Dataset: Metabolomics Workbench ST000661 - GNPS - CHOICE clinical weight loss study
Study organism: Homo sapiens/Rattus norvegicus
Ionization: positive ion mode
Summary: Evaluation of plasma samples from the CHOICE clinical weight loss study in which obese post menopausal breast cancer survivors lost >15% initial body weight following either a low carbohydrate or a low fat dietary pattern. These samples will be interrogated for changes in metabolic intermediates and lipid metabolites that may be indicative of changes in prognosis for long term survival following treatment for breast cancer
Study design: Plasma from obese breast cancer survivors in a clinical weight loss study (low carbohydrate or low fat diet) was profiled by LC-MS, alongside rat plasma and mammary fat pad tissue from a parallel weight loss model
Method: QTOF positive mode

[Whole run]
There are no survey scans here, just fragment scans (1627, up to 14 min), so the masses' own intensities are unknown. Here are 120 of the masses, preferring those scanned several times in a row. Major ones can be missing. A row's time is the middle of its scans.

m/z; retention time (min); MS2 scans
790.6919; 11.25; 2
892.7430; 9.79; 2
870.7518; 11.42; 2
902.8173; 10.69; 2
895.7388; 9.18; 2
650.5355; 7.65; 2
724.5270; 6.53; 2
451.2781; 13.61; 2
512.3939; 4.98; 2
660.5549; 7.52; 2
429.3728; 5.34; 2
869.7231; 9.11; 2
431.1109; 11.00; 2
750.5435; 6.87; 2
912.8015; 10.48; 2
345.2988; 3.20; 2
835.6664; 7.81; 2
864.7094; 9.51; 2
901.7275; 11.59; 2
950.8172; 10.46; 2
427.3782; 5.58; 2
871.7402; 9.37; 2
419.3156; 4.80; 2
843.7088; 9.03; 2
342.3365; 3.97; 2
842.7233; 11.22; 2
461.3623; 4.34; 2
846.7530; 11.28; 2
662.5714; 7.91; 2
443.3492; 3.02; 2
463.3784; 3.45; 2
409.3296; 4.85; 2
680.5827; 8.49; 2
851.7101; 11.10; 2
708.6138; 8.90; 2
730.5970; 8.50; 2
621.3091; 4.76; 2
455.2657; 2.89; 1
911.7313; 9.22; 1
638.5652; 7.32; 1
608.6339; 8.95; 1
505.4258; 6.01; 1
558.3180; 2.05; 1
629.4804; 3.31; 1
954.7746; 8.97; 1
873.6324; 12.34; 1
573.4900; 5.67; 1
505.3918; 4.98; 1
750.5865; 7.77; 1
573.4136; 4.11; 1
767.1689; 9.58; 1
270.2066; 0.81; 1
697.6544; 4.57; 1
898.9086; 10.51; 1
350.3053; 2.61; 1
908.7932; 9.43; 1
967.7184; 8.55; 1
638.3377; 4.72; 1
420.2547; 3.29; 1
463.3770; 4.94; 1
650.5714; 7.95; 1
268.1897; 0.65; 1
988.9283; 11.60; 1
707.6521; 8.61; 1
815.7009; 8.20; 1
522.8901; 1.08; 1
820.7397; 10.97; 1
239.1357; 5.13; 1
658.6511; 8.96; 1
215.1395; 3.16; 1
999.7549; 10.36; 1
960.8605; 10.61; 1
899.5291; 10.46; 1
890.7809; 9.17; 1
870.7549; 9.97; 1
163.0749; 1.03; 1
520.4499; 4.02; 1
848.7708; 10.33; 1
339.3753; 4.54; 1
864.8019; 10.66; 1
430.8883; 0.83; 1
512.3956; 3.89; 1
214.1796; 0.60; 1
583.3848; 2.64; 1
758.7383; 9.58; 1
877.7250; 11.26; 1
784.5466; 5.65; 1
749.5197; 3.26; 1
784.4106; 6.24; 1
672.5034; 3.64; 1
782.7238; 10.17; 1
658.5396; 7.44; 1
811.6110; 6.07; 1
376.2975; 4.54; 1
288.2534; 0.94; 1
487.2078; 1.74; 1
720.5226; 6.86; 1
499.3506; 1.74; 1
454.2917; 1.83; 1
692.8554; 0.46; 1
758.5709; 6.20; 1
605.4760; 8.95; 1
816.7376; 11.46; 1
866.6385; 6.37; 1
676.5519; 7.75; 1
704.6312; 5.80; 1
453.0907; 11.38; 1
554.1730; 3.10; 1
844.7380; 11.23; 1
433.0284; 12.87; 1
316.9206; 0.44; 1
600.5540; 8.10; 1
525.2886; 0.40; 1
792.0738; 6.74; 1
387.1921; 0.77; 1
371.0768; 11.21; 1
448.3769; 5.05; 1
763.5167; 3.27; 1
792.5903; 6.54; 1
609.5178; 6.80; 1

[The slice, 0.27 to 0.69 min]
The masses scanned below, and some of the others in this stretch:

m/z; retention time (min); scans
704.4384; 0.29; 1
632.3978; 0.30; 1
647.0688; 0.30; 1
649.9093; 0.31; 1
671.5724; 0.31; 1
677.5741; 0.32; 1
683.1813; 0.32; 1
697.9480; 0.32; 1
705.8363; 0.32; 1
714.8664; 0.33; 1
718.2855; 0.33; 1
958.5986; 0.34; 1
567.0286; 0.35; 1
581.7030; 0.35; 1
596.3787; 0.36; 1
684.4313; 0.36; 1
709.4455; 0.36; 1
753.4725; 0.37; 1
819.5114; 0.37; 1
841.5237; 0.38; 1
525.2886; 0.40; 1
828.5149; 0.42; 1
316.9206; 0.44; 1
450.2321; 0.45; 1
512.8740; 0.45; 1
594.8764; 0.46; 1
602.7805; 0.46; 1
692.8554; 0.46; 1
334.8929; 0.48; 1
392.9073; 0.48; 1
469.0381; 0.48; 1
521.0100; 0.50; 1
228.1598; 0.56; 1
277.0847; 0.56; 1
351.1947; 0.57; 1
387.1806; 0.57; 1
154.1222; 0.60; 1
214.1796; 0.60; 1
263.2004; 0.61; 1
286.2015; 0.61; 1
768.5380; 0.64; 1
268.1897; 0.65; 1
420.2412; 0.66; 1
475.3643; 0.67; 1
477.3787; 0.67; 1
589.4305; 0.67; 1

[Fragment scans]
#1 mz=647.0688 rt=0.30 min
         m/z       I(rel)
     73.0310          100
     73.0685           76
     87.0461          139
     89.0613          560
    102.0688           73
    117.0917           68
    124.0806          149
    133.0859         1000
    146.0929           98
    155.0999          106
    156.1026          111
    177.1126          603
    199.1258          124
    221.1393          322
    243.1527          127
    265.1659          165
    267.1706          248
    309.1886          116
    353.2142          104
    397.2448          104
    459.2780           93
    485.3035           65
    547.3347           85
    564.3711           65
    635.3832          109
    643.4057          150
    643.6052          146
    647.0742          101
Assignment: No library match. Formula: undetermined. Fragments with one fitting formula: 156.1026 C8H14NO2+, 117.0917 C6H13O2+.

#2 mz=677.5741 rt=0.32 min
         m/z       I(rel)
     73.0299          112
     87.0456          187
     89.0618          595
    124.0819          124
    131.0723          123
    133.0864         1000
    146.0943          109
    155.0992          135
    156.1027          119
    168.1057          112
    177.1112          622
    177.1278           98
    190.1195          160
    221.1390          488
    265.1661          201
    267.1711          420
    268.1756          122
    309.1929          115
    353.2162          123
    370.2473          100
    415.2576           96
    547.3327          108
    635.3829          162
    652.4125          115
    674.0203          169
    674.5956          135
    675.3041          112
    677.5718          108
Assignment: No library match. Formula: undetermined. Fragments with one fitting formula: 156.1027 C8H14NO2+, 133.0864 C6H13O3+.

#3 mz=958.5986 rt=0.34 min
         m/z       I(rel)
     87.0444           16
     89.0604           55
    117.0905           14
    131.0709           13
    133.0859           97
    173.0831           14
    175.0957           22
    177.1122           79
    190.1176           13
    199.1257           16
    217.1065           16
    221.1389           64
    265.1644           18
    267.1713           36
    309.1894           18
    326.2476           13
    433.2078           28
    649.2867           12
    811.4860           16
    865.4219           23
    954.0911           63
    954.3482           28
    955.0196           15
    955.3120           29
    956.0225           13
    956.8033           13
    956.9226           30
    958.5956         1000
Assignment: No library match. Formula: undetermined. Fragments with one fitting formula: 131.0709 C6H11O3+, 89.0604 C4H9O2+, 87.0444 C4H7O2+.

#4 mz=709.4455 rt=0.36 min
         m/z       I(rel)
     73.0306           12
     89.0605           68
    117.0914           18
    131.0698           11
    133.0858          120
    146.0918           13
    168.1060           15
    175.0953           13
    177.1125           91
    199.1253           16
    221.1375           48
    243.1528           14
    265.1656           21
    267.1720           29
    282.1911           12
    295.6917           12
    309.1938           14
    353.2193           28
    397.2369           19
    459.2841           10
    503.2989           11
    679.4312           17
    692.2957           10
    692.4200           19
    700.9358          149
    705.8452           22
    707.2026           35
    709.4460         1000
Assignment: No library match. Formula: undetermined. Neutral losses: NH3 to 692.4200. Fragments with one fitting formula: 146.0918 C5H12N3O2+, 117.0914 C6H13O2+, 89.0605 C4H9O2+.

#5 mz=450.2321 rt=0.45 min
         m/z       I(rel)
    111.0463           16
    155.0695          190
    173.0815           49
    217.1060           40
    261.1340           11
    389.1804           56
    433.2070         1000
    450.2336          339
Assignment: [M+NH4]+ of C20H32O10, probably 1,4,7,14,17,20-hexaoxacyclohexacosane-8,13,21,26-tetrone, O=C1CCCCC(=O)OCCOCCOC(=O)CCCCC(=O)OCCOCCO1. (p = 0.74). Class: Carboxylic acids and derivatives.
Peak formulas, by exact mass:
  450.2336: precursor
  433.2070: C20H33O10+
  389.1804: C18H29O9+
  217.1060: C10H17O5+
  173.0815: C8H13O4+
  155.0695: C8H11O3+
Possible structures for C20H32O10 [M+NH4]+ (probability):
  74% 1,4,7,14,17,20-hexaoxacyclohexacosane-8,13,21,26-tetrone, O=C1CCCCC(=O)OCCOCCOC(=O)CCCCC(=O)OCCOCCO1
  26% other

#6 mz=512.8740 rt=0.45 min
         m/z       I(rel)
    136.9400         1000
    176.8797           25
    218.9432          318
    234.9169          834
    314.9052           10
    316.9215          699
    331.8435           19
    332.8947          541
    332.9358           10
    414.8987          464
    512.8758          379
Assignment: Reads as inorganic or metal-containing ion. (p = 0.80)

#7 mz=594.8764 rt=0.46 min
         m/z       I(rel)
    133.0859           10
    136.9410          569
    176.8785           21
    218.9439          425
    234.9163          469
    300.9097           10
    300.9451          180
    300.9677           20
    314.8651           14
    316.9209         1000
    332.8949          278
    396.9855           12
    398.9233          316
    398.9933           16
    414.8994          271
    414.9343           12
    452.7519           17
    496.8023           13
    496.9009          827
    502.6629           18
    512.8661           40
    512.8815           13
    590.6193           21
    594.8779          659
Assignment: Reads as inorganic or metal-containing ion. (p = 0.80)

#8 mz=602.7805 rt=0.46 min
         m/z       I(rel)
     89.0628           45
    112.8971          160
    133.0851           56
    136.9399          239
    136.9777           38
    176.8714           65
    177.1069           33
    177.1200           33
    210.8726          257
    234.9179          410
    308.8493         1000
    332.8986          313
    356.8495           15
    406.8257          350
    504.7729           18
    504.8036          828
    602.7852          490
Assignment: Reads as inorganic or metal-containing ion. (p = 0.80)

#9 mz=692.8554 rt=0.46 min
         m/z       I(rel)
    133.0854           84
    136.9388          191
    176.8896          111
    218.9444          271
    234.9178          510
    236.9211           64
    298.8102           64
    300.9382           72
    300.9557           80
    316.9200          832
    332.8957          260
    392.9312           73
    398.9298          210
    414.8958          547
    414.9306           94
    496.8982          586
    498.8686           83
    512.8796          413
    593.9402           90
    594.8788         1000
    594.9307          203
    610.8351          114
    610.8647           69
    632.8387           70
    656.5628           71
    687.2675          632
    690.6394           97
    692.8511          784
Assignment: Reads as inorganic or metal-containing ion. (p = 0.80)

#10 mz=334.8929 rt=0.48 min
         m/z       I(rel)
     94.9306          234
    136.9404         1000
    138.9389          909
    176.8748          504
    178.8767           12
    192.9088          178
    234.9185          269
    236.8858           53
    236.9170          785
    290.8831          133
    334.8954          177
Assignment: Reads as inorganic or metal-containing ion. (p = 0.80)

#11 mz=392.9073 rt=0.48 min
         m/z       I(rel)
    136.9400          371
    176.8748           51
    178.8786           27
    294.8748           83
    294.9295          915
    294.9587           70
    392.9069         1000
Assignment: Reads as inorganic or metal-containing ion. (p = 0.80)

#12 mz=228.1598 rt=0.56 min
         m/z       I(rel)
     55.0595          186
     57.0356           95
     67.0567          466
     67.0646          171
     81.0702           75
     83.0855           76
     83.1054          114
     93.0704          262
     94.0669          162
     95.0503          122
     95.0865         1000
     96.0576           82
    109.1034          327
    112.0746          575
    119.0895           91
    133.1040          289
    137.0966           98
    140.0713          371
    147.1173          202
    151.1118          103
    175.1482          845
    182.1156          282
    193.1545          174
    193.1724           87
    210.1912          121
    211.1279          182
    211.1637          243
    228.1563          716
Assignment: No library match. Formula: undetermined. Fragments with one fitting formula: 140.0713 C7H10NO2+, 137.0966 C9H13O+, 95.0865 C7H11+, 95.0503 C6H7O+, 93.0704 C7H9+, 83.0855 C6H11+, 81.0702 C6H9+.

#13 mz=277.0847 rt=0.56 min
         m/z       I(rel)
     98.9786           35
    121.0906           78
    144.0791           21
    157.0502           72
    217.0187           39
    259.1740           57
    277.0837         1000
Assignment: Tentative composition C13H18KO4+. Another ion of the same compound would help confirm this.

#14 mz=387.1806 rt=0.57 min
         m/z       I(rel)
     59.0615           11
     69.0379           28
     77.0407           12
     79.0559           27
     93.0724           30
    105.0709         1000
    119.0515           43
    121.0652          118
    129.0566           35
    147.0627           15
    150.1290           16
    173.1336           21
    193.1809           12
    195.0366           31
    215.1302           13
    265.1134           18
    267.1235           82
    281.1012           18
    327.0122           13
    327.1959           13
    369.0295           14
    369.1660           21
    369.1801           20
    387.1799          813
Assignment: [M+H]+ of C22H26O6; best candidate, uncertain: Cc1ccc(C2OC3COC(c4ccc(C)cc4)OC3C(C(O)CO)O2)cc1. This scan alone may not settle the call. (p = 0.56).
Peak formulas, by exact mass:
  387.1799: precursor
  267.1235: C14H19O5+
  121.0652: C8H9O+
  105.0709: C8H9+
Possible structures for C22H26O6 [M+H]+ (probability):
  56% Cc1ccc(C2OC3COC(c4ccc(C)cc4)OC3C(C(O)CO)O2)cc1
  4% Cc1ccc(COC2OC3COC(c4ccc(C)cc4)OC3C(O)C2O)cc1
  40% other

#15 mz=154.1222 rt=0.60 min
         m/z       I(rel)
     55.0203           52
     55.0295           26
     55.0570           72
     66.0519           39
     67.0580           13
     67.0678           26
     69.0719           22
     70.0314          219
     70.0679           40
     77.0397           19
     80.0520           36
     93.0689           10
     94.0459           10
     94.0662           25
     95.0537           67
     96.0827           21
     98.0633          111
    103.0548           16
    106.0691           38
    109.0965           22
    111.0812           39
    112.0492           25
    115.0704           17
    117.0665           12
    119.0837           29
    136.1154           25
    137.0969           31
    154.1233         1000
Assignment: Tentative composition C9H16NO+. Possibly formed in the source.

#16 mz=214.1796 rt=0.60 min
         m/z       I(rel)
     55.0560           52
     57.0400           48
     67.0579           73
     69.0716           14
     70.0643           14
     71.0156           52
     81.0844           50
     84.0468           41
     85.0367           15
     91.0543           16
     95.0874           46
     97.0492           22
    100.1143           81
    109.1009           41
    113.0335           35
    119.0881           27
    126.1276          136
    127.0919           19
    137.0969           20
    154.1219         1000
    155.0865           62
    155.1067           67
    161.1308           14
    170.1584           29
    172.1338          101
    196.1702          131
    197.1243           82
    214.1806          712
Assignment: Ion C12H24NO2+, likely [M+H]+ of C12H23NO2; structure open. (p = 0.81).
Peak formulas, by exact mass:
  214.1806: precursor
  196.1702: C12H22NO+
  172.1338: C9H18NO2+
  155.1067: C9H15O2+
  154.1219: C9H16NO+
  126.1276: C8H16N+
  109.1009: C8H13+

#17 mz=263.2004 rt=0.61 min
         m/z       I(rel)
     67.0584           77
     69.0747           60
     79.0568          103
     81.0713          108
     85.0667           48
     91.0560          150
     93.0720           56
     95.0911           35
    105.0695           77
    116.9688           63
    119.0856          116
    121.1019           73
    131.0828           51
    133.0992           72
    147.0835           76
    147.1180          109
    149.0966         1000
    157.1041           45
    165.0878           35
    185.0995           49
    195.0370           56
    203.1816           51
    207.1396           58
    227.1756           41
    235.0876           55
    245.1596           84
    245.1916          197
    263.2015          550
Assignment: The ion is C17H27O2+. This scan alone may not settle the call. (p = 0.94).
Peak formulas, by exact mass:
  263.2015: precursor
  245.1916: C17H25O+
  149.0966: C10H13O+
  147.1180: C11H15+
  121.1019: C9H13+
  119.0856: C9H11+
  105.0695: C8H9+

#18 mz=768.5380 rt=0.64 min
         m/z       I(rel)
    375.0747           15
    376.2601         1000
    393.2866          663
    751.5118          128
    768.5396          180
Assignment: Tentative composition C42H70N7O6+. Another ion of the same compound would help confirm this. (p = 0.60).
Peak formulas, by exact mass:
  768.5396: precursor
  751.5118: C42H67N6O6+
  393.2866: C21H37N4O3+
  376.2601: C21H34N3O3+

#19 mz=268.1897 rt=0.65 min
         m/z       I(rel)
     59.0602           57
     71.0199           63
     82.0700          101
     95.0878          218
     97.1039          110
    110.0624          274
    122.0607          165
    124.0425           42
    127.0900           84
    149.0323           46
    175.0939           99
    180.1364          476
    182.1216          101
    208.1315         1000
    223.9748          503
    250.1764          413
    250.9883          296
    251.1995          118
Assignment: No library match. Formula: undetermined. Fragments with one fitting formula: 122.0607 C7H8NO+, 59.0602 C2H7N2+.

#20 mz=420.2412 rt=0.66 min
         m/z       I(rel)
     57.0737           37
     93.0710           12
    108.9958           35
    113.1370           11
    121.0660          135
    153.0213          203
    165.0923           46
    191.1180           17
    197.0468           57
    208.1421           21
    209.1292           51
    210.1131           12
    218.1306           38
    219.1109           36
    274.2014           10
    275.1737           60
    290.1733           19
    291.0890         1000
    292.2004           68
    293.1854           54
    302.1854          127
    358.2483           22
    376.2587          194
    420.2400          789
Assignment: [M+NH4]+ of C20H34O6S, probably entsufon, CC(C)(C)CC(C)(C)c1ccc(OCCOCCOCCS(=O)(=O)O)cc1. (p = 0.78). Class: Benzene and substituted derivatives.
Peak formulas, by exact mass:
  420.2400: precursor
  291.0890: C12H19O6S+
  153.0213: C4H9O4S+
  121.0660: C8H9O+
Possible structures for C20H34O6S [M+NH4]+ (probability):
  78% entsufon, CC(C)(C)CC(C)(C)c1ccc(OCCOCCOCCS(=O)(=O)O)cc1
  22% other

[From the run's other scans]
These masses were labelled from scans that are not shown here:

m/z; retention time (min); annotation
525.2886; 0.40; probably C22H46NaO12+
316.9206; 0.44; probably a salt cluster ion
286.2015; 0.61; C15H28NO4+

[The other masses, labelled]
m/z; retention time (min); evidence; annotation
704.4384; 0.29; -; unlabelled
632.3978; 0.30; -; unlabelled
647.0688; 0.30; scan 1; unlabelled
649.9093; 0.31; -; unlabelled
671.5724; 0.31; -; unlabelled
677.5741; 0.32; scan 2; unlabelled
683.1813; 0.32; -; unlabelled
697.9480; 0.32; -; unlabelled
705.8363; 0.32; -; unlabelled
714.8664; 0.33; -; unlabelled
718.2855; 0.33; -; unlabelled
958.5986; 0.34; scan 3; unlabelled
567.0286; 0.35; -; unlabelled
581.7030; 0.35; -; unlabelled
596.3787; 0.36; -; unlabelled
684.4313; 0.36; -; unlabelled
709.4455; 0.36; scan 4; unlabelled
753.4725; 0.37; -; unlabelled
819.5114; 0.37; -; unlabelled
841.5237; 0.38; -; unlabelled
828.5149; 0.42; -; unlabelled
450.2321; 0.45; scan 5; likely 1,4,7,14,17,20-hexaoxacyclohexacosane-8,13,21,26-tetrone, C20H32O10 [M+NH4]+, usually a lab contaminant
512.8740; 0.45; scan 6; probably an inorganic or metal-containing ion
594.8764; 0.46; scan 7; probably an inorganic or metal-containing ion
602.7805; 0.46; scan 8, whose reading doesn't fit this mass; unlabelled
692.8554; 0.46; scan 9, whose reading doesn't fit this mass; unlabelled
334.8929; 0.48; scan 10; probably an inorganic or metal-containing ion
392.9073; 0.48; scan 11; probably an inorganic or metal-containing ion
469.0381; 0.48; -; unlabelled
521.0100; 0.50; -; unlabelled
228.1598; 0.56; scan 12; unlabelled
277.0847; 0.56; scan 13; tentatively C13H18KO4+
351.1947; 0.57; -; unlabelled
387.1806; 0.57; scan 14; tentatively Cc1ccc(C2OC3COC(c4ccc(C)cc4)OC3C(C(O)CO)O2)cc1, C22H26O6 [M+H]+
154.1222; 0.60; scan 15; tentatively C9H16NO+
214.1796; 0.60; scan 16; probably C12H23NO2 [M+H]+
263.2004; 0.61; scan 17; probably C17H27O2+
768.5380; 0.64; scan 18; tentatively C42H70N7O6+
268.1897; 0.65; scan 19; unlabelled
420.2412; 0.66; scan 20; likely entsufon, C20H34O6S [M+NH4]+, usually a lab contaminant
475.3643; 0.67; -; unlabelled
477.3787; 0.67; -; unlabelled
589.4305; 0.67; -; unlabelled